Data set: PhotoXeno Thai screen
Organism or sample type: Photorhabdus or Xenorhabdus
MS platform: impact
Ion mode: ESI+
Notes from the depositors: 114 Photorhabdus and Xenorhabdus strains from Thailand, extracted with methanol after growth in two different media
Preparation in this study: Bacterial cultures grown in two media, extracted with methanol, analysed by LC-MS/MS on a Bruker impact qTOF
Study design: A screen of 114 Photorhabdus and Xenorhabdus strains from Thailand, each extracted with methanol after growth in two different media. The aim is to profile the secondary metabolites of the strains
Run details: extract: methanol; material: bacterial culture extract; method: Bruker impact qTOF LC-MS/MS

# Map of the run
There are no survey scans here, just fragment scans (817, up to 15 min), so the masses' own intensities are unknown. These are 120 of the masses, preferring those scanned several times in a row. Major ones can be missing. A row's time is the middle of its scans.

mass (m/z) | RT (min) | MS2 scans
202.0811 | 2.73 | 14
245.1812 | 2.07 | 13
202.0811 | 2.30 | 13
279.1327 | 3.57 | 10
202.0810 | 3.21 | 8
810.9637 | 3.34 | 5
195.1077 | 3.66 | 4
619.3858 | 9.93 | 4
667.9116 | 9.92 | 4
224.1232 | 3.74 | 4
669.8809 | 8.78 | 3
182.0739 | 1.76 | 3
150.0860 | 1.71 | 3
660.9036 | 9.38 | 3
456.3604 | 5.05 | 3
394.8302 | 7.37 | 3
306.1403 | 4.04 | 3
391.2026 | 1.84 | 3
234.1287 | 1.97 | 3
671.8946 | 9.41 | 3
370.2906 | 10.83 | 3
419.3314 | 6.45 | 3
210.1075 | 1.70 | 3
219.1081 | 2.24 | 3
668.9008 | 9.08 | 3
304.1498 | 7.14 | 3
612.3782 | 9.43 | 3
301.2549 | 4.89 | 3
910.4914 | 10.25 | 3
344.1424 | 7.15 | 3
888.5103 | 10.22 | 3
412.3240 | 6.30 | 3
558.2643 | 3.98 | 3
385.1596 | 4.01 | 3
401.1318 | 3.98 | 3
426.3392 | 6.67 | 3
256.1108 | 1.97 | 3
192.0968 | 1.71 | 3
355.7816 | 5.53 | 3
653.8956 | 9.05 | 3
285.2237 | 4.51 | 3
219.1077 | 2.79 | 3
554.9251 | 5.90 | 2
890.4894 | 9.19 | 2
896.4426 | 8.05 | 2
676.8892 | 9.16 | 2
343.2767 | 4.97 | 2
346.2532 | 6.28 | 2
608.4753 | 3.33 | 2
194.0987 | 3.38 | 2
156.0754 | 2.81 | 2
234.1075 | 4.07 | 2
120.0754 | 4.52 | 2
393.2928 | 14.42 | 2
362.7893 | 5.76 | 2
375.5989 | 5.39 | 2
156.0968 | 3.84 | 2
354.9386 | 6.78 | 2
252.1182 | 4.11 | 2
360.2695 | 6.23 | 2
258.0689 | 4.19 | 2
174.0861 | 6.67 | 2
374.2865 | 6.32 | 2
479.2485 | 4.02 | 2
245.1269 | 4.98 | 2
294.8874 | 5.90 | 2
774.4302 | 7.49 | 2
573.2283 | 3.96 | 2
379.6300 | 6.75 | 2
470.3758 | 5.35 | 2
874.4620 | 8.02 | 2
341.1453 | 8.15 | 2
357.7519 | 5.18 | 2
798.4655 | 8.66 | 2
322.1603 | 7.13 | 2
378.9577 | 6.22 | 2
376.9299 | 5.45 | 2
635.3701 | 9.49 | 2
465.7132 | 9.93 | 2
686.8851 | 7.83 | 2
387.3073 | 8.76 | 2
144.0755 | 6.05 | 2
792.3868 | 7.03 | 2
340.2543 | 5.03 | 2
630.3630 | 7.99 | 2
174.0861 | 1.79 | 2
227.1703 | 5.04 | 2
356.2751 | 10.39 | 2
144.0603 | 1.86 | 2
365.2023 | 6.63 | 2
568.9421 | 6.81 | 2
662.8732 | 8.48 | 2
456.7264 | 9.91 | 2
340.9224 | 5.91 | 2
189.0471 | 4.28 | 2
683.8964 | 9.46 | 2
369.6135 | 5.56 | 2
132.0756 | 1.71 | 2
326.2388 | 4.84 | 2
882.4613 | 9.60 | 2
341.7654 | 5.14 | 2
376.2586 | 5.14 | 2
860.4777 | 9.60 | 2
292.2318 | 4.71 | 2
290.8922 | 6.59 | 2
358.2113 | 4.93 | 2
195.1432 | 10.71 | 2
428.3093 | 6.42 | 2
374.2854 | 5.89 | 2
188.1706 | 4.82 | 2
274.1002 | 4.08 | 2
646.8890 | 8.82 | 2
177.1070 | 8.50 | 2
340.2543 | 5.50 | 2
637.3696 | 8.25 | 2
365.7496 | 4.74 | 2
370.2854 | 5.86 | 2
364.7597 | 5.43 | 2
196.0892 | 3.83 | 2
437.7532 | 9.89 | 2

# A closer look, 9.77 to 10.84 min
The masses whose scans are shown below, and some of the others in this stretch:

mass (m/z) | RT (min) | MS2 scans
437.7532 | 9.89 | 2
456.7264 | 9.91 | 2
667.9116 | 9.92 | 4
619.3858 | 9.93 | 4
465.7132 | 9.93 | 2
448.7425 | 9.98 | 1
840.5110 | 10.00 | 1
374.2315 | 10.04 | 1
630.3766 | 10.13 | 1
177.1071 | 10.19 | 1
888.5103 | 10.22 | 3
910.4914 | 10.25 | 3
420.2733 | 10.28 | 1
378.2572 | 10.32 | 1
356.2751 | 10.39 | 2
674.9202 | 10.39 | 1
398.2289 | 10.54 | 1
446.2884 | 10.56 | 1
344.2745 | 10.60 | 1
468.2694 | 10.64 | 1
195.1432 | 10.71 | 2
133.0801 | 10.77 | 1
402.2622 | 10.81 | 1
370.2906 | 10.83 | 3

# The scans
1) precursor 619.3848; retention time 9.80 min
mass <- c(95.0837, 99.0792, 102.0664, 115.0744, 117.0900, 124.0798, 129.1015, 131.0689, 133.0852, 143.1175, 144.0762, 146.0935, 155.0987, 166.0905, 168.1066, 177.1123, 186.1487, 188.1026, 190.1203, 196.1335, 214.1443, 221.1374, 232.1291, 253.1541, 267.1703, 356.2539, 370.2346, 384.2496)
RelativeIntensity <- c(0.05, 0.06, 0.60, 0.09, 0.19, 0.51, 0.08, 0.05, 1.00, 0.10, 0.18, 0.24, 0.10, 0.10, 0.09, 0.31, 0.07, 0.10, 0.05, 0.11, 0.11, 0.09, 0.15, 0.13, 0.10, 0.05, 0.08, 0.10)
Tentative composition C28H59O14+. Estimated probability 0.56.
Fragment ions:
  267.1703: C19H23O+
  221.1374: C10H21O5+
  177.1123: C8H17O4+
  133.0852: C6H13O3+
  131.0689: C6H11O3+
  117.0900: C6H13O2+
  115.0744: C6H11O2+
  99.0792: C6H11O+
  95.0837: C7H11+

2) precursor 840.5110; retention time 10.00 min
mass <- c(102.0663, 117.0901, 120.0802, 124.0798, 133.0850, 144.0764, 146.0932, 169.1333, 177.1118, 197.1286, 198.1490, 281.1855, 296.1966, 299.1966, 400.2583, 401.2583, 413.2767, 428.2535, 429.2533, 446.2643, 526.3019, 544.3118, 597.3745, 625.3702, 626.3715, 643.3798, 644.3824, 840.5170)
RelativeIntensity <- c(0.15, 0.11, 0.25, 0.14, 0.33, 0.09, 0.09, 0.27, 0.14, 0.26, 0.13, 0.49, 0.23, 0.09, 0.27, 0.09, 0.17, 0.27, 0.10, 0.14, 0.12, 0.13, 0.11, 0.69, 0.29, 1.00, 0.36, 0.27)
Tentatively Xentrivalpeptide G, CCCCCC(=O)NC(C(=O)NC1C(=O)NC(Cc2ccccc2)C(=O)N2CCCC2C(=O)NC(C(C)C)C(=O)NC(C(C)C)C(=O)NC(C(C)C)C(=O)OC1C)C(C)C or a related isomer (C44H69N7O9, [M+H]+). Estimated probability 0.52. Class: Peptidomimetics.
Fragment ions:
  840.5170: C44H70N7O9+ (precursor)
  198.1490: C11H20NO2+
  197.1286: C10H17N2O2+
  169.1333: C9H17N2O+
  144.0764: C5H10N3O2+
  120.0802: C8H10N+
  117.0901: C6H13O2+
  102.0663: C3H8N3O+
Ranked candidates for C44H69N7O9 [M+H]+:
  Xentrivalpeptide G, CCCCCC(=O)NC(C(=O)NC1C(=O)NC(Cc2ccccc2)C(=O)N2CCCC2C(=O)NC(C(C)C)C(=O)NC(C(C)C)C(=O)NC(C(C)C)C(=O)OC1C)C(C)C 0.26
  CC(C)C(NC(=O)CC(C)(C)C)C(=O)NC1C(=O)NC(Cc2ccccc2)C(=O)N2CCCC2C(=O)NC(C(C)C)C(=O)NC(C(C)C)C(=O)NC(C(C)C)C(=O)OC1C 0.11
  none of these 0.63

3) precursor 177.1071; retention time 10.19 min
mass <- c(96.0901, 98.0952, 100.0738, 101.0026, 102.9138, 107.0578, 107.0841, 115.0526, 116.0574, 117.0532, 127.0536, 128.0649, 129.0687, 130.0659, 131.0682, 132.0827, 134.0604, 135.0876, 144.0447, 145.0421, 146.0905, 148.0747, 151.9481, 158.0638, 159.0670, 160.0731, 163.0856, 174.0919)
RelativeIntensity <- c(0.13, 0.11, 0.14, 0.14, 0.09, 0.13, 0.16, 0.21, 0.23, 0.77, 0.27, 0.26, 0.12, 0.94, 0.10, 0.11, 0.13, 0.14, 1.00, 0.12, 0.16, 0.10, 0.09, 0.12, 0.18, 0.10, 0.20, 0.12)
Not annotated.

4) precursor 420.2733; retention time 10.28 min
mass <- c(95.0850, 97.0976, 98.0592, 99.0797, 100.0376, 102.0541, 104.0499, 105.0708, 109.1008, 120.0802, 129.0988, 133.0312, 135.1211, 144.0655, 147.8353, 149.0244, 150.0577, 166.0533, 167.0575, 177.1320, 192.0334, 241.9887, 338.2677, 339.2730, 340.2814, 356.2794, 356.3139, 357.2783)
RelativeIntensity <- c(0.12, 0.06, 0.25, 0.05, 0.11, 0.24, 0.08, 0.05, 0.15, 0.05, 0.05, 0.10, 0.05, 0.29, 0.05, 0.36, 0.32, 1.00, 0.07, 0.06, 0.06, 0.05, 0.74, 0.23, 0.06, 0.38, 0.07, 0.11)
Ranked ion formulas (unconfirmed): C21H42NO5S+ 0.25. Fragments with one fitting formula: 102.0541 C4H8NO2+.

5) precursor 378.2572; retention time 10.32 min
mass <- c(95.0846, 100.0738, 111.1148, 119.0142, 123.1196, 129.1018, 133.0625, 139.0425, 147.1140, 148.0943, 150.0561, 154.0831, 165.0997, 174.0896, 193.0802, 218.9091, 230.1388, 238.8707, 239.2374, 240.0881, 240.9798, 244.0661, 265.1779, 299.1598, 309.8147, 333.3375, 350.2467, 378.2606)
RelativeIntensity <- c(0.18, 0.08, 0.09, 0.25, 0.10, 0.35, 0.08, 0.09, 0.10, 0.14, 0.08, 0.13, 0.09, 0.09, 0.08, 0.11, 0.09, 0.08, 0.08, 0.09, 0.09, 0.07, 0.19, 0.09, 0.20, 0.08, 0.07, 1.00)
Tentative composition C20H37NNaO4+. This ion alone may not settle the call.

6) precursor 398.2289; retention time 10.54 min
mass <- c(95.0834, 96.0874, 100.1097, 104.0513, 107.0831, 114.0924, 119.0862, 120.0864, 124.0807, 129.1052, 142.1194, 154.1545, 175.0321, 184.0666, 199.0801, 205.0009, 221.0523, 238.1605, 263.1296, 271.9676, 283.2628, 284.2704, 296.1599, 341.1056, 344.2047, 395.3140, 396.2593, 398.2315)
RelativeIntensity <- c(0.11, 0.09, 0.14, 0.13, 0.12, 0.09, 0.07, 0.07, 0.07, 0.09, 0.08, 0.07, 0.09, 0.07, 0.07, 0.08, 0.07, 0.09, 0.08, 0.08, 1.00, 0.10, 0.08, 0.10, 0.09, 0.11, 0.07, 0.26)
Tentative composition C19H37NNaO4S+. A better scan would help confirm this. Estimated probability 0.69.
Fragment ions:
  398.2315: C19H37NNaO4S+ (precursor)
  283.2628: C18H35O2+
  263.1296: C12H23O4S+
  119.0862: C9H11+
  114.0924: C6H12NO+
  104.0513: C4H10NS+
  100.1097: C6H14N+
Ranked candidates for C19H37NO4S [M+Na]+:
  3-hydroxytetradecanoyl methionine, CCCCCCCCCCCC(O)CC(=O)NC(CCSC)C(=O)O (in silico) 0.13
  none of these 0.87

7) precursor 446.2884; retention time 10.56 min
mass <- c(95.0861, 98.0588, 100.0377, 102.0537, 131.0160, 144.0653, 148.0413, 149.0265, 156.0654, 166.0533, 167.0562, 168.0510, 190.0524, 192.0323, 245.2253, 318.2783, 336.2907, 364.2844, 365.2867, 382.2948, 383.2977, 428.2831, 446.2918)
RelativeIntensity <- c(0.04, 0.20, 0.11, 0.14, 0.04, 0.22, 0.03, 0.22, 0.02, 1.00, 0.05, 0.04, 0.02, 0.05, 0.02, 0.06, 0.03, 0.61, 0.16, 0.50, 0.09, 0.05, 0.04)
Ranked ion formulas (unconfirmed): C23H44NO5S+ 0.42. Fragments with one fitting formula: 102.0537 C4H8NO2+.

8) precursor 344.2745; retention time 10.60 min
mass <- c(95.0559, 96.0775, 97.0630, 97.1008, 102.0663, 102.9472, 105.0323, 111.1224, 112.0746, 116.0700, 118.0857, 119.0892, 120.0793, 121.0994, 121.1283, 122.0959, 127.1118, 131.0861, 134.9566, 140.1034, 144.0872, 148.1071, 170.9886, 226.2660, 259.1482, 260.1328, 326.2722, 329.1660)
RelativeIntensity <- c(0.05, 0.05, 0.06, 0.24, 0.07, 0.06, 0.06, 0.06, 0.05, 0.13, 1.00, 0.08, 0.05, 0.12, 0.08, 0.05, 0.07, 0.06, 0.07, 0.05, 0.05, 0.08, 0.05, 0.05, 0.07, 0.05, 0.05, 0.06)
Tentative composition C19H38NO4+. Estimated probability 0.58.
Fragment ions:
  131.0861: C10H11+
  127.1118: C8H15O+
  122.0959: C8H12N+
  121.0994: C9H13+
  120.0793: C8H10N+
  118.0857: C5H12NO2+
  116.0700: C5H10NO2+
  112.0746: C6H10NO+
  105.0323: C7H5O+
  97.1008: C7H13+
  97.0630: C6H9O+

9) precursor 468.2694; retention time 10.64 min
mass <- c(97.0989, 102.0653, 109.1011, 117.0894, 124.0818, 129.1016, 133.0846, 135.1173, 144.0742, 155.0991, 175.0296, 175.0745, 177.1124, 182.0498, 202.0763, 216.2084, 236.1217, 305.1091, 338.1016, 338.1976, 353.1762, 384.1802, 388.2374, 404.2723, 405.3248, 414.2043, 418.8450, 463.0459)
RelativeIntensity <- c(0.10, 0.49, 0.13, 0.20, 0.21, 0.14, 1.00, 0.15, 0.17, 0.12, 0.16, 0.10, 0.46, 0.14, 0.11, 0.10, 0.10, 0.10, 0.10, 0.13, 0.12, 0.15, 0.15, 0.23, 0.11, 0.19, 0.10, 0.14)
Fragments with one fitting formula: 144.0742 C5H10N3O2+, 135.1173 C10H15+, 109.1011 C8H13+, 97.0989 C7H13+.

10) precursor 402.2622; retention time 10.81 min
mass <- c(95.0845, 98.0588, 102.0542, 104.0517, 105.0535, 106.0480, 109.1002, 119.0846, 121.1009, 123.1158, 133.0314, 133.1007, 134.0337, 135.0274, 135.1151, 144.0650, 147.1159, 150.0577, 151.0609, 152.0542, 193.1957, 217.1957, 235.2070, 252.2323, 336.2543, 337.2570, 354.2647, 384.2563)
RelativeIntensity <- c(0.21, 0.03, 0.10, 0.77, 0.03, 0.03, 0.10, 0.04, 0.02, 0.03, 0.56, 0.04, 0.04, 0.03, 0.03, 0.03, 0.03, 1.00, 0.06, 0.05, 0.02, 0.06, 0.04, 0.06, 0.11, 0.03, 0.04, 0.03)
Likely formula C21H39NO4S ([M+H]+, ion C21H40NO4S+). Estimated probability 0.99.
Fragment ions:
  354.2647: C20H36NO4+ loss of CH4S
  252.2323: C16H30NO+
  150.0577: C5H12NO2S+
  133.0314: C5H9O2S+
  109.1002: C8H13+
  104.0517: C4H10NS+
  102.0542: C4H8NO2+
  95.0845: C7H11+

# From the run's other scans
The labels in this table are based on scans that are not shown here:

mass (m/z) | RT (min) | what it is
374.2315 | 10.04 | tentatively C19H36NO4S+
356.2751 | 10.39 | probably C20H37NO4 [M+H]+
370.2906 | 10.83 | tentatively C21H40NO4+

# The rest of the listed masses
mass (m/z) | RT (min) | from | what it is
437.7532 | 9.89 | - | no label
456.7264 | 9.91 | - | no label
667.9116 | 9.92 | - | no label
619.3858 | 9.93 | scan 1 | tentatively C28H59O14+
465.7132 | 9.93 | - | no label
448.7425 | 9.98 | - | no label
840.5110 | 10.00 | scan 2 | tentatively Xentrivalpeptide G or an isomer, C44H69N7O9 [M+H]+
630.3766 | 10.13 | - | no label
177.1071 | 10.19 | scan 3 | no label
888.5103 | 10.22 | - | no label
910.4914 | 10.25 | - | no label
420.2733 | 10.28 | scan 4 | no label
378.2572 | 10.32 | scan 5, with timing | probably [M+Na]+ of the molecule that gives 356.2751 (C20H37NO4)
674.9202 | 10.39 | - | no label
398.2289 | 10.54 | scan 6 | tentatively C19H37NNaO4S+
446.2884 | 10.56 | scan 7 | no label
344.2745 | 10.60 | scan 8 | tentatively C19H38NO4+
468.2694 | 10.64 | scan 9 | no label
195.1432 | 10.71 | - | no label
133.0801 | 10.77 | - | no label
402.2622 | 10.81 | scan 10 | probably C21H39NO4S [M+H]+

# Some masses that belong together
- At 10.39 min, 2 masses probably come from one molecule, C20H37NO4: 356.2751 [M+H]+ and 378.2572 [M+Na]+.